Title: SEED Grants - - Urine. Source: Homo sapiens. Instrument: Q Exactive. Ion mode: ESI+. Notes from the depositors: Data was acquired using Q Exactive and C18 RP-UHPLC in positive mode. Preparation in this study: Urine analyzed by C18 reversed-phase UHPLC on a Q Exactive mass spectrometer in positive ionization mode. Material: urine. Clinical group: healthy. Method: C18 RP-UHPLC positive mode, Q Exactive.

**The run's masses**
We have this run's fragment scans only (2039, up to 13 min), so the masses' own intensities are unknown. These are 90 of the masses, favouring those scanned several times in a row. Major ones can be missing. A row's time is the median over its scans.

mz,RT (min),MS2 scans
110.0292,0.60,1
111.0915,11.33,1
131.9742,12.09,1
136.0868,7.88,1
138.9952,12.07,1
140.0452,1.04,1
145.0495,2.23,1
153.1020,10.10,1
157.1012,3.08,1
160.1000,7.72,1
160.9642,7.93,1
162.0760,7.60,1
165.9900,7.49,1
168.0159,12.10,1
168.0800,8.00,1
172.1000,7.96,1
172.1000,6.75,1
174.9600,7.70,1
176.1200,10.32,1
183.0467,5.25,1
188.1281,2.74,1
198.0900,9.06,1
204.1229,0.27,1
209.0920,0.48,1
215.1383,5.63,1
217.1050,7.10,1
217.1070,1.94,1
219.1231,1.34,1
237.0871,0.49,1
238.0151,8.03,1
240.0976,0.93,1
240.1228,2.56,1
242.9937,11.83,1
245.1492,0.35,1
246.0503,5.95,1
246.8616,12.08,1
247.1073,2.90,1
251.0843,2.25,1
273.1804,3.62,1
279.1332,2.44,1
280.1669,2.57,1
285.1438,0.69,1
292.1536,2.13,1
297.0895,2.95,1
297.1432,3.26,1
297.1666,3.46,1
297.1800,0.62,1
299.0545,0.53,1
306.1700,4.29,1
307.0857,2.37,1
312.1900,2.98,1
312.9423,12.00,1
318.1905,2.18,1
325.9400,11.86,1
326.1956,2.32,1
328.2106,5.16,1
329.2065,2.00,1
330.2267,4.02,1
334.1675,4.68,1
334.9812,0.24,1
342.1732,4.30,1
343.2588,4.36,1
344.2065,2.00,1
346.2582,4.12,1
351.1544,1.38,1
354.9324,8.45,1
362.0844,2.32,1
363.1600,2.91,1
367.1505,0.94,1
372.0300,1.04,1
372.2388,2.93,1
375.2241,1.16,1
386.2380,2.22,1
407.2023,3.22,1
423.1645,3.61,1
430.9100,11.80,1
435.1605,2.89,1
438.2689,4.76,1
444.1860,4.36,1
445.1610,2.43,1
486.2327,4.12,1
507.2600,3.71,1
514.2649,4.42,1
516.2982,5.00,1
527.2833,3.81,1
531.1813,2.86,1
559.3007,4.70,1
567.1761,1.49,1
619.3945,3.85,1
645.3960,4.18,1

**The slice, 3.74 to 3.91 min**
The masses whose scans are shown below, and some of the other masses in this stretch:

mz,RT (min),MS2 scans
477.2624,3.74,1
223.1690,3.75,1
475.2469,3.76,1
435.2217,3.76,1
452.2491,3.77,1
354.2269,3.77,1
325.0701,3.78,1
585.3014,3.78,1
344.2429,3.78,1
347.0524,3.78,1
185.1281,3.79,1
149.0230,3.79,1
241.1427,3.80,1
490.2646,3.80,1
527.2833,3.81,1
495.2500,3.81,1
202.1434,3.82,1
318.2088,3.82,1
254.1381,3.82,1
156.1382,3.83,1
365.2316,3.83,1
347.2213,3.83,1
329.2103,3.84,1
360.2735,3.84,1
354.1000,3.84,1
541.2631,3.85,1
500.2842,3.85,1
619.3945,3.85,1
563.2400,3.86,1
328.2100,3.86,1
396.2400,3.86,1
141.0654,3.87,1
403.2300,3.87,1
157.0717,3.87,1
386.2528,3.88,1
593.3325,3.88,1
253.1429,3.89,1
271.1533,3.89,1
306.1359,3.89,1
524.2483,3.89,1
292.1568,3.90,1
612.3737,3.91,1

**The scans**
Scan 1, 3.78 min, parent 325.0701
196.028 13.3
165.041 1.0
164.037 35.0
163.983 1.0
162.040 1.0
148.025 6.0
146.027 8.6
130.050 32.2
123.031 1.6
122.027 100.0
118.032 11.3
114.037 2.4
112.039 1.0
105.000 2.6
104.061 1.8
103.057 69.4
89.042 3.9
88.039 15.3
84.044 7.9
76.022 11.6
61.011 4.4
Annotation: [M+H]+ of C11H20N2O3S3; best candidate, uncertain: CSCCCCNC(=S)SCC(NC(C)=O)C(=O)O. Class: Carboxylic acids and derivatives.
Annotated peaks:
  61.011: C2H5S+
  76.022: C2H6NS+
  84.044: C4H6NO+
  88.039: C3H6NO2+
  103.057: C5H11S+
  118.032: C4H8NOS+
  122.027: C3H8NO2S+
  130.050: C5H8NO3+
  146.027: C5H8NO2S+
  148.025: C5H10NS2+
  164.037: C5H10NO3S+
  196.028: C6H14NS3+
Structure candidates for C11H20N2O3S3 [M+H]+, most likely first:
  CSCCCCNC(=S)SCC(NC(C)=O)C(=O)O, p=0.64
  none of these, p=0.36

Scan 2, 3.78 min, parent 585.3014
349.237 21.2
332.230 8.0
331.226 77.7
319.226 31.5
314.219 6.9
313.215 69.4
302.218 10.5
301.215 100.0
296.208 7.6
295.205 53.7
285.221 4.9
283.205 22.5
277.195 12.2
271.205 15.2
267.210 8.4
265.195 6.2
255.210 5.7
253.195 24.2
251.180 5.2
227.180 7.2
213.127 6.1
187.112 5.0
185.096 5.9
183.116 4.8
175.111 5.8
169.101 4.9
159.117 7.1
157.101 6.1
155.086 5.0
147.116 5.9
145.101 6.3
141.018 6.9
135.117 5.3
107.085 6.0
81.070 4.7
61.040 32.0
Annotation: Low-mass fragments fit 159.117 C12H15+, 157.101 C12H13+, 147.116 C11H15+, 145.101 C11H13+, 135.117 C10H15+, 107.085 C8H11+. Ranked ion formulas (unconfirmed): C28H45N2O11+ 0.24. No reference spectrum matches.

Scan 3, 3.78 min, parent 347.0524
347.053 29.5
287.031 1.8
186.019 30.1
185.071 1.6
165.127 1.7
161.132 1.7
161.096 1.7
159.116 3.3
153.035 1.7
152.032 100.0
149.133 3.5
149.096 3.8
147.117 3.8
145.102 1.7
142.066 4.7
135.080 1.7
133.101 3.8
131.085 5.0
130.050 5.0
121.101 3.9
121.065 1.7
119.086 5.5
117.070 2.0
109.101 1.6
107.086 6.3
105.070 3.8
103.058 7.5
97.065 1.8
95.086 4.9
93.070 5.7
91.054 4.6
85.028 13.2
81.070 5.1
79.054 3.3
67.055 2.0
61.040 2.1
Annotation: Comes out with scan 1, and together they fit one molecule, C11H20N2O3S3, as [M+H]+ there and [M+Na]+ here. [M+Na]+ of C11H20N2O3S3; best candidate, uncertain: CSCCCCNC(=S)SCC(NC(C)=O)C(=O)O.
Annotated peaks:
  81.070: C6H9+
  85.028: C4H5O2+
  91.054: C7H7+
  93.070: C7H9+
  95.086: C7H11+
  103.058: C5H11S+
  107.086: C8H11+
  119.086: C9H11+
  130.050: C5H8NO3+
  131.085: C10H11+
  152.032: C5H7NNaO3+
  347.053: precursor
Structure candidates for C11H20N2O3S3 [M+Na]+, most likely first:
  CSCCCCNC(=S)SCC(NC(C)=O)C(=O)O, p=0.51
  none of these, p=0.49

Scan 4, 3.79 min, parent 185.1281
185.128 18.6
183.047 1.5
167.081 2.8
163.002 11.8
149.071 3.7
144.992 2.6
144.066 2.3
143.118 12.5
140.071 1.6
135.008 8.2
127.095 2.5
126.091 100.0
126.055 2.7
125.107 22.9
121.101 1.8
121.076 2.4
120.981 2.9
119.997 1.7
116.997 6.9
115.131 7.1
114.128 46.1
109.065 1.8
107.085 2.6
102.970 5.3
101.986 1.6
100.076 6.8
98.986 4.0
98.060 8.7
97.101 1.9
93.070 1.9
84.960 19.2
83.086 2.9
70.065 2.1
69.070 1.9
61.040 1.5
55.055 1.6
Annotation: Ion C9H17N2O2+, likely [M+H]+ of C9H16N2O2; structure open.
Annotated peaks:
  98.060: C5H8NO+ (loss of C4H9NO)
  100.076: C5H10NO+ (loss of C4H7NO)
  114.128: C7H16N+ (loss of C2HNO2)
  125.107: C7H13N2+ (loss of C2H4O2)
  126.091: C7H12NO+ (loss of C2H5NO)
  143.118: C7H15N2O+ (loss of C2H2O)
  185.128: precursor
Structure candidates for C9H16N2O2 [M+H]+, most likely first:
  N-[3-(2-oxopyrrolidin-1-yl)propyl]acetamide, CC(=O)NCCCN1CCCC1=O, p=0.19
  none of these, p=0.81

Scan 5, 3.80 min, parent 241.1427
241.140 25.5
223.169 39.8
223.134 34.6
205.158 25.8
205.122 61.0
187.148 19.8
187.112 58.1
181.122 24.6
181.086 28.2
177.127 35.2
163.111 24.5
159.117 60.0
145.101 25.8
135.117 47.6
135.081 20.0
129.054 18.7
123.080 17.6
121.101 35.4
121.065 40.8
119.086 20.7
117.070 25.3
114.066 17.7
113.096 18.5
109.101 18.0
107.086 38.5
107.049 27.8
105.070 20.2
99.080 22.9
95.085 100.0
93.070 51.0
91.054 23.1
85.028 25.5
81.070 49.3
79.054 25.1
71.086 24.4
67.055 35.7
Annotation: The ion is C13H21O4+.
Annotated peaks:
  67.055: C5H7+
  71.086: C5H11+
  79.054: C6H7+
  81.070: C6H9+
  85.028: C4H5O2+
  91.054: C7H7+
  93.070: C7H9+
  95.085: C7H11+
  99.080: C6H11O+
  105.070: C8H9+
  107.049: C7H7O+
  107.086: C8H11+
  109.101: C8H13+
  113.096: C7H13O+
  117.070: C9H9+
  119.086: C9H11+
  121.065: C8H9O+
  121.101: C9H13+
  123.080: C8H11O+
  129.054: C6H9O3+
  135.081: C9H11O+
  135.117: C10H15+
  145.101: C11H13+
  159.117: C12H15+
  163.111: C11H15O+ (loss of C2H6O3)
  177.127: C12H17O+ (loss of CH2O2 + H2O)
  181.086: C10H13O3+ (loss of C3H8O)
  181.122: C11H17O2+ (loss of C2H4O2)
  187.112: C13H15O+ (loss of 3 H2O)
  205.122: C13H17O2+ (loss of 2 H2O)
  223.134: C13H19O3+ (loss of H2O)

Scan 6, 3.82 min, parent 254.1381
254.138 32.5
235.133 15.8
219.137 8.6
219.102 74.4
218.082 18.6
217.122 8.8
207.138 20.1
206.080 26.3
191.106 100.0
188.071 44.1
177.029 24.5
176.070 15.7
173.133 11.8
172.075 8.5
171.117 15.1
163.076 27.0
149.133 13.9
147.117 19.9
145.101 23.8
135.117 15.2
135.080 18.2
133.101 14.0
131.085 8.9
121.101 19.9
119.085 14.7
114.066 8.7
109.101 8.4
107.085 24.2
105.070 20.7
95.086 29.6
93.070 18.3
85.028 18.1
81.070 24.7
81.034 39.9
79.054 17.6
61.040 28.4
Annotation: Tentative composition C13H20NO4+.
Annotated peaks:
  79.054: C6H7+
  81.034: C5H5O+
  81.070: C6H9+
  85.028: C4H5O2+
  93.070: C7H9+
  95.086: C7H11+
  105.070: C8H9+
  107.085: C8H11+
  109.101: C8H13+
  119.085: C9H11+
  121.101: C9H13+
  131.085: C10H11+
  133.101: C10H13+
  135.080: C9H11O+
  135.117: C10H15+
  145.101: C11H13+
  147.117: C11H15+
  149.133: C11H17+
  163.076: C10H11O2+ (loss of C3H9NO2)
  172.075: C11H10NO+
  176.070: C10H10NO2+
  188.071: C11H10NO2+
  191.106: C12H15O2+ (loss of CH5NO2)
  206.080: C11H12NO3+
  219.102: C13H15O3+ (loss of H2O + NH3)
  254.138: precursor

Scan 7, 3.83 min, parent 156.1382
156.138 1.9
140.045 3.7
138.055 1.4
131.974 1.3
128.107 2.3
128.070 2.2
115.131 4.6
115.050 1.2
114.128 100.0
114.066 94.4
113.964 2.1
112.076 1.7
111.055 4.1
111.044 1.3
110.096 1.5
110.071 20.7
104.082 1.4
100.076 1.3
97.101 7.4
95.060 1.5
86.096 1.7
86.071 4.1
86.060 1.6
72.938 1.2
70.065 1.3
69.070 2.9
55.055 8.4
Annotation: Tentative composition C9H18NO+. May be an in-source fragment.

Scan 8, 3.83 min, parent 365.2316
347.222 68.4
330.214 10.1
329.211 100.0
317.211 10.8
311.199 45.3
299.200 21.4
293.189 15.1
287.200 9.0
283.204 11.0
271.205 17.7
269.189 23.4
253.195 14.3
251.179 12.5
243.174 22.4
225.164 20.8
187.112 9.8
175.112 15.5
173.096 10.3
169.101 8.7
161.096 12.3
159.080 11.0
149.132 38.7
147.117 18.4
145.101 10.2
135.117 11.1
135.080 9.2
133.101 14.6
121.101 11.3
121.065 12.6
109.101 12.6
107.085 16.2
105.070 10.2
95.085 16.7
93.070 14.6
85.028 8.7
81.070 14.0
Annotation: Tentatively Tetrahydrocortisone, CC12CCC(O)CC1CCC1C2C(=O)CC2(C)C1CCC2(O)C(=O)CO or a related isomer (C21H32O5, [M+H]+). Class: Steroids and steroid derivatives.
Annotated peaks:
  81.070: C6H9+
  85.028: C4H5O2+
  93.070: C7H9+
  95.085: C7H11+
  105.070: C8H9+
  107.085: C8H11+
  109.101: C8H13+
  121.065: C8H9O+
  121.101: C9H13+
  133.101: C10H13+
  135.080: C9H11O+
  135.117: C10H15+
  145.101: C11H13+
  147.117: C11H15+
  149.132: C11H17+
  159.080: C11H11O+
  161.096: C11H13O+
  169.101: C13H13+
  173.096: C12H13O+
  175.112: C12H15O+
  187.112: C13H15O+
  243.174: C17H23O+
  251.179: C19H23+
  253.195: C19H25+
  269.189: C19H25O+
  271.205: C19H27O+ (loss of C2H6O4)
  283.204: C20H27O+
  287.200: C19H27O2+ (loss of C2H6O3)
  293.189: C21H25O+
  299.200: C20H27O2+
  311.199: C21H27O2+ (loss of 3 H2O)
  317.211: C20H29O3+ (loss of CH4O2)
  329.211: C21H29O3+ (loss of 2 H2O)
  347.222: C21H31O4+ (loss of H2O)
Structure candidates for C21H32O5 [M+H]+, most likely first:
  Tetrahydrocortisone, CC12CCC(O)CC1CCC1C2C(=O)CC2(C)C1CCC2(O)C(=O)CO, p=0.44
  18-Hydroxy-11-dehydrotetrahydrocorticosterone, CC12CCC(O)CC1CCC1C2C(=O)CC2(CO)C(C(=O)CO)CCC12, p=0.09
  CC12C=CC(=O)CC1CCC1C2CCC2(C)C1C(O)CC2(O)C(O)CO, p=0.04
  CC12C(=CC(=O)CC1O)CCC1C2CCC2(C)C1CCC2(O)C(O)CO, p=0.04
  none of these, p=0.39

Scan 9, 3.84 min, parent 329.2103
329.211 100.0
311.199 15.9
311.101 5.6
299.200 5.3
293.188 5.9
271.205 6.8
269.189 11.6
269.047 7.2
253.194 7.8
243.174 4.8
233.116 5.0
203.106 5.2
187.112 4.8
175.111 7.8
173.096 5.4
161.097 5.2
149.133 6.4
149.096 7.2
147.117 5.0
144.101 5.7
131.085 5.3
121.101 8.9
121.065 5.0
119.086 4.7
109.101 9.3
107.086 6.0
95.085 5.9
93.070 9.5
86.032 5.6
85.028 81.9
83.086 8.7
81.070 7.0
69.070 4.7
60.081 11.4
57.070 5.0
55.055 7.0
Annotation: Appears at about the same time as scan 8, and the two masses fit one molecule, C21H32O5, as [M+H]+ there and [M+H-2H2O]+ here. So this ion is probably C21H29O3+.
Annotated peaks:
  55.055: C4H7+
  57.070: C4H9+
  69.070: C5H9+
  81.070: C6H9+
  83.086: C6H11+
  85.028: C4H5O2+
  93.070: C7H9+
  95.085: C7H11+
  107.086: C8H11+
  109.101: C8H13+
  119.086: C9H11+
  121.065: C8H9O+
  121.101: C9H13+
  131.085: C10H11+
  147.117: C11H15+
  149.096: C10H13O+
  149.133: C11H17+
  161.097: C11H13O+
  173.096: C12H13O+
  175.111: C12H15O+
  187.112: C13H15O+
  203.106: C13H15O2+
  243.174: C17H23O+ (loss of C4H6O2)
  253.194: C19H25+ (loss of C2H4O3)
  269.189: C19H25O+ (loss of C2H4O2)
  271.205: C19H27O+ (loss of C2H2O2)
  299.200: C20H27O2+ (loss of CH2O)
  311.199: C21H27O2+ (loss of H2O)
  329.211: precursor

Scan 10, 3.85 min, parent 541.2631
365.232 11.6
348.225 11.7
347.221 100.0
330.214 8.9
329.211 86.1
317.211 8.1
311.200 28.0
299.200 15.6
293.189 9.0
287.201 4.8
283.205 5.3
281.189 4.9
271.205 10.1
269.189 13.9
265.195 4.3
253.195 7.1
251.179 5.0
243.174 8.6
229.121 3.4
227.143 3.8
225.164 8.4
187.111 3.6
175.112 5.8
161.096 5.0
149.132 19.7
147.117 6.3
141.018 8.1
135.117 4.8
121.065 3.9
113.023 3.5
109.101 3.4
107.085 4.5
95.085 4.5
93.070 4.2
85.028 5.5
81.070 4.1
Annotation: Tentatively CC12CCC(OC3OC(C(=O)O)C(O)C(O)C3O)CC1CCC1C2C(=O)CC2(C)C1CCC2(O)C(=O)CO or a related isomer (C27H40O11, [M+H]+). Class: Steroids and steroid derivatives.
Annotated peaks:
  81.070: C6H9+
  85.028: C4H5O2+
  93.070: C7H9+
  95.085: C7H11+
  107.085: C8H11+
  135.117: C10H15+
  141.018: C6H5O4+
  147.117: C11H15+
  149.132: C11H17+
  161.096: C11H13O+
  175.112: C12H15O+
  225.164: C17H21+
  243.174: C17H23O+
  251.179: C19H23+
  253.195: C19H25+
  265.195: C20H25+
  269.189: C19H25O+
  271.205: C19H27O+
  281.189: C20H25O+
  283.205: C20H27O+
  287.201: C19H27O2+
  293.189: C21H25O+
  299.200: C20H27O2+
  311.200: C21H27O2+
  317.211: C20H29O3+
  329.211: C21H29O3+
  347.221: C21H31O4+
  365.232: C21H33O5+
Structure candidates for C27H40O11 [M+H]+, most likely first:
  CC12CCC(OC3OC(C(=O)O)C(O)C(O)C3O)CC1CCC1C2C(=O)CC2(C)C1CCC2(O)C(=O)CO, p=0.33
  CC12CCC(O)CC1CCC1C2C(=O)CC2(C)C1CCC2(O)C(=O)COC1OC(C(=O)O)C(O)C(O)C1O, p=0.23
  none of these, p=0.44

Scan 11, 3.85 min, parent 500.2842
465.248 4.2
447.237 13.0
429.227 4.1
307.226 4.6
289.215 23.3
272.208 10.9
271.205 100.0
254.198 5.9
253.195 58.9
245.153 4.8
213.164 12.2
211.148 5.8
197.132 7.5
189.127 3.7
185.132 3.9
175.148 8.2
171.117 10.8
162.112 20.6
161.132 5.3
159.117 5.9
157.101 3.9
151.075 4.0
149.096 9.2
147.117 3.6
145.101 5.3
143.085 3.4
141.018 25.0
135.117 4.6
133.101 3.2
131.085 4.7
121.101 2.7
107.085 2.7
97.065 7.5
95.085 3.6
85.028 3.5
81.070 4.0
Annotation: The ion is C25H42NO9+. Class: Steroids and steroid derivatives.
Annotated peaks:
  81.070: C6H9+
  97.065: C6H9O+
  131.085: C10H11+
  135.117: C10H15+
  141.018: C6H5O4+
  145.101: C11H13+
  149.096: C10H13O+
  159.117: C12H15+
  161.132: C12H17+
  162.112: C7H16NO3+
  171.117: C13H15+
  175.148: C13H19+
  197.132: C15H17+
  211.148: C16H19+
  213.164: C16H21+
  245.153: C16H21O2+
  253.195: C19H25+
  271.205: C19H27O+
  289.215: C19H29O2+
  307.226: C19H31O3+
  429.227: C25H33O6+
  447.237: C25H35O7+ (loss of 2 H2O + NH3)
  465.248: C25H37O8+ (loss of H2O + NH3)

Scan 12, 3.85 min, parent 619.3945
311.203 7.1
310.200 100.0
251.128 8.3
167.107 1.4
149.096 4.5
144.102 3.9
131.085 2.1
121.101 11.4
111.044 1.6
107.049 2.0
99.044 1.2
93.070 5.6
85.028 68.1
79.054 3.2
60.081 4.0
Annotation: The ion is C34H55N2O8+. Class: Fatty Acyls.
Annotated peaks:
  85.028: C4H5O2+
  93.070: C7H9+
  121.101: C9H13+
  149.096: C10H13O+
  251.128: C14H19O4+
  310.200: C17H28NO4+

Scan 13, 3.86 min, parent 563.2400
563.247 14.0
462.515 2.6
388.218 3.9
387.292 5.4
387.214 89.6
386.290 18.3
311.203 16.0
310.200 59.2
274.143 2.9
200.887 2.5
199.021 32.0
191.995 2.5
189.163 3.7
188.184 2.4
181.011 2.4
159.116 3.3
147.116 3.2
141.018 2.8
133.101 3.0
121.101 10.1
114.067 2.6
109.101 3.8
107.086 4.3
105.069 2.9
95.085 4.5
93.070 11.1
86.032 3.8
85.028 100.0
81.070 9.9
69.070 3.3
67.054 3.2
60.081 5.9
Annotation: Low-mass fragments fit 121.101 C9H13+, 93.070 C7H9+, 85.028 C4H5O2+, 81.070 C6H9+, 60.081 C3H10N+. Often a marker: 85.028 (the acylcarnitine marker); isomers are possible. No formula scored well. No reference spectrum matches.

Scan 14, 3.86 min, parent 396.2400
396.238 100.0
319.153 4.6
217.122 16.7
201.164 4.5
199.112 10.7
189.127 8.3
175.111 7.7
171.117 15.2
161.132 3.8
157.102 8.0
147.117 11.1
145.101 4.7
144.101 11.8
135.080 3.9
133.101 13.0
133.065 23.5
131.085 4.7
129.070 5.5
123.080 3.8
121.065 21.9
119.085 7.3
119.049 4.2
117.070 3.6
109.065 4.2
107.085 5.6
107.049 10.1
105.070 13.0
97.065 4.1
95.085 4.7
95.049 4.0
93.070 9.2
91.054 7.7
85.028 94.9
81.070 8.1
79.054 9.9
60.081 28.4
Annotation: A weak lead: CAR 14:4;O2, C21H33NO6, [M+H]+.
Annotated peaks:
  60.081: C3H10N+
  79.054: C6H7+
  81.070: C6H9+
  85.028: C4H5O2+
  91.054: C7H7+
  93.070: C7H9+
  95.049: C6H7O+
  95.085: C7H11+
  97.065: C6H9O+
  105.070: C8H9+
  107.049: C7H7O+
  107.085: C8H11+
  109.065: C7H9O+
  119.049: C8H7O+
  119.085: C9H11+
  121.065: C8H9O+
  123.080: C8H11O+
  129.070: C10H9+
  131.085: C10H11+
  133.065: C9H9O+
  133.101: C10H13+
  135.080: C9H11O+
  144.101: C7H14NO2+
  145.101: C11H13+
  147.117: C11H15+
  157.102: C12H13+
  161.132: C12H17+
  171.117: C13H15+
  175.111: C12H15O+
  189.127: C13H17O+
  199.112: C14H15O+
  201.164: C15H21+
  217.122: C14H17O2+
  319.153: C18H23O5+
  396.238: precursor

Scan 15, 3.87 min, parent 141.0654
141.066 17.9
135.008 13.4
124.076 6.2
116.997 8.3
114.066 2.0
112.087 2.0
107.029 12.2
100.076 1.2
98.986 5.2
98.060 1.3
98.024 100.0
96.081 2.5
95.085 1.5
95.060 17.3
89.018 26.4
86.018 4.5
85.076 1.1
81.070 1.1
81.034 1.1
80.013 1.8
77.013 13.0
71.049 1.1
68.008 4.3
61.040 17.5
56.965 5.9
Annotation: Ion C6H9N2O2+, likely [M+H]+ of C6H8N2O2; structure open.
Annotated peaks:
  77.013: C4HN2+
  95.060: C5H7N2+ (loss of CH2O2)
  98.024: C4H4NO2+ (loss of C2H5N)
  141.066: precursor

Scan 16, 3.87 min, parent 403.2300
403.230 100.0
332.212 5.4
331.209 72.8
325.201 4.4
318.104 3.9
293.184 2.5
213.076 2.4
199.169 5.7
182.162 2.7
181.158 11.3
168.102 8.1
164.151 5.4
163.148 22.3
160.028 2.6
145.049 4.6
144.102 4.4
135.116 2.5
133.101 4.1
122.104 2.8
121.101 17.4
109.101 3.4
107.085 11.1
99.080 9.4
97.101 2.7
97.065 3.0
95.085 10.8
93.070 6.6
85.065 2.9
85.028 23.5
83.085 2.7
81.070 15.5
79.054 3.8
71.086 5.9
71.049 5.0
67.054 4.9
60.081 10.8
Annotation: Tentative composition C18H36NaO8+.
Annotated peaks:
  67.054: C5H7+
  71.049: C4H7O+
  71.086: C5H11+
  79.054: C6H7+
  81.070: C6H9+
  85.028: C4H5O2+
  93.070: C7H9+
  95.085: C7H11+
  97.065: C6H9O+
  99.080: C6H11O+
  107.085: C8H11+
  109.101: C8H13+
  121.101: C9H13+
  133.101: C10H13+
  145.049: C6H9O4+
  163.148: C12H19+
  181.158: C12H21O+
  199.169: C12H23O2+
  325.201: C18H29O5+
  331.209: C15H32NaO6+ (loss of C3H4O2)
  403.230: precursor
Structure candidates for C18H36O8 [M+Na]+, most likely first:
  CCC(C)COCCOCCOCCOCCOCCOCCC(=O)O, p=0.20
  CCCCCOCCOCCOCCOCCOCCOCCC(=O)O, p=0.06
  none of these, p=0.74

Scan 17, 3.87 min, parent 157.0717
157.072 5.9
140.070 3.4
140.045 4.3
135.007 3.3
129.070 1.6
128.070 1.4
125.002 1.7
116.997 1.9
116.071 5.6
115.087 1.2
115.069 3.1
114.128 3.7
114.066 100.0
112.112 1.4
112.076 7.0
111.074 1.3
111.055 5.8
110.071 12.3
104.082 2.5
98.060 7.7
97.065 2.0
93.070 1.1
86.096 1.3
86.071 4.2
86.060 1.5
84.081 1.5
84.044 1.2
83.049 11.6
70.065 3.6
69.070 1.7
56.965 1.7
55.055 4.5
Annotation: The ion is C5H9N4O2+.
Annotated peaks:
  86.071: C3H8N3+ (loss of C2HNO2)
  114.066: C4H8N3O+ (loss of HNCO)
  140.045: C5H6N3O2+ (loss of NH3)
  157.072: precursor

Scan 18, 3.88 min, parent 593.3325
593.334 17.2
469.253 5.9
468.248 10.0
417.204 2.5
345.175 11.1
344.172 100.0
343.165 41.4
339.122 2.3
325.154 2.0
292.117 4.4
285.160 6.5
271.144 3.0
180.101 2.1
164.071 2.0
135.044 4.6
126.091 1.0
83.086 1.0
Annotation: Ion C33H45N4O6+, likely [M+H]+ of C33H44N4O6; structure open. Class: Tetrapyrroles and derivatives.
Annotated peaks:
  135.044: C8H7O2+
  285.160: C17H21N2O2+
  292.117: C15H18NO5+
  343.165: C19H23N2O4+
  344.172: C19H24N2O4+•
  468.248: C26H34N3O5+
  593.334: precursor
Structure candidates for C33H44N4O6 [M+H]+, most likely first:
  CCC1=C(C)C(Cc2[nH]c(C=C3N=C(CC4NC(=O)C(C)C4CC)C(C)=C3CCC(=O)O)c(CCC(=O)O)c2C)NC1=O (in silico), p=0.16
  none of these, p=0.84

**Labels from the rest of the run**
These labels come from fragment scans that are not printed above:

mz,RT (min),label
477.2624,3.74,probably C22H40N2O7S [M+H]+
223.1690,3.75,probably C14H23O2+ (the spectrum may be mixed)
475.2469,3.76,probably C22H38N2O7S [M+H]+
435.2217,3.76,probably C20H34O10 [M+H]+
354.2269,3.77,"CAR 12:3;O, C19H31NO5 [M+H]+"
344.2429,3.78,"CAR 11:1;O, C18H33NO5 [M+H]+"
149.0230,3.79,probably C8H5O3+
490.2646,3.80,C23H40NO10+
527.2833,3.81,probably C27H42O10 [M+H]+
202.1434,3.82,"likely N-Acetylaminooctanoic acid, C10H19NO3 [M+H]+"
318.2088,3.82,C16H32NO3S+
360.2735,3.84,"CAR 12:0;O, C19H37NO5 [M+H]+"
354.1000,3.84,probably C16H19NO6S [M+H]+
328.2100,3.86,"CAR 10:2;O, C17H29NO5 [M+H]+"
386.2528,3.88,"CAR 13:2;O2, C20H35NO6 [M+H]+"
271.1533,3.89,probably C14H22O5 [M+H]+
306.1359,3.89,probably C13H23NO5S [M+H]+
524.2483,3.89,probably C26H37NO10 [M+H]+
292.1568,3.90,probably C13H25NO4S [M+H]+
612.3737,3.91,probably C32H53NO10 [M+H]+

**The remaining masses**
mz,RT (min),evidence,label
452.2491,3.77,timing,probably [M+NH4]+ of the molecule that gives 435.2217 (C20H34O10)
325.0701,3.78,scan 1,"tentatively CSCCCCNC(=S)SCC(NC(C)=O)C(=O)O, C11H20N2O3S3 [M+H]+"
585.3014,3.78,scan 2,unlabelled
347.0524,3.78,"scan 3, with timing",probably [M+Na]+ of the molecule that gives 325.0701 (tentatively CSCCCCNC(=S)SCC(NC(C)=O)C(=O)O)
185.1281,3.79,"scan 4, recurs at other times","probably C9H16N2O2 [M+H]+ (perhaps background, or a peak's tail)"
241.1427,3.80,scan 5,C13H21O4+
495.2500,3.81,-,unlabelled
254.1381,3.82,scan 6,tentatively C13H20NO4+
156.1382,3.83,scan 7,tentatively C9H18NO+
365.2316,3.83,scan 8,"tentatively Tetrahydrocortisone or an isomer, C21H32O5 [M+H]+"
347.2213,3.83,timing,probably [M+H-H2O]+ of the molecule that gives 365.2316 (tentatively Tetrahydrocortisone or an isomer)
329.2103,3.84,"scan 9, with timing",probably [M+H-2H2O]+ of the molecule that gives 365.2316 (tentatively Tetrahydrocortisone or an isomer)
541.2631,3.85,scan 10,"tentatively CC12CCC(OC3OC(C(=O)O)C(O)C(O)C3O)CC1CCC1C2C(=O)CC2(C)C1CCC2(O)C(=O)CO or an isomer, C27H40O11 [M+H]+"
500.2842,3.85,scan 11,C25H42NO9+
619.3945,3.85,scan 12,C34H55N2O8+
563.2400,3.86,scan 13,unlabelled
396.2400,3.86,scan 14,"tentatively CAR 14:4;O2, C21H33NO6 [M+H]+"
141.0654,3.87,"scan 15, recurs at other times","probably C6H8N2O2 [M+H]+ (perhaps background, or a peak's tail)"
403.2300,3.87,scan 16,tentatively C18H36NaO8+
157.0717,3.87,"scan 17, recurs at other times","C5H9N4O2+ (perhaps background, or a peak's tail)"
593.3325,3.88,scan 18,probably C33H44N4O6 [M+H]+
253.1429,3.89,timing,probably [M+H-H2O]+ of the molecule that gives 271.1533 (C14H22O5)

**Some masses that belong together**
- At 3.76 min, 2 masses probably come from one molecule, C20H34O10: 435.2217 [M+H]+ and 452.2491 [M+NH4]+.
- At 3.78 min, 2 masses probably come from one molecule, tentatively CSCCCCNC(=S)SCC(NC(C)=O)C(=O)O (C11H20N2O3S3): 325.0701 [M+H]+ and 347.0524 [M+Na]+.
- At 3.83 min, 3 masses probably come from one molecule, tentatively Tetrahydrocortisone or an isomer (C21H32O5): 365.2316 [M+H]+, 347.2213 [M+H-H2O]+ and 329.2103 [M+H-2H2O]+.
- At 3.89 min, 2 masses probably come from one molecule, C14H22O5: 271.1533 [M+H]+ and 253.1429 [M+H-H2O]+.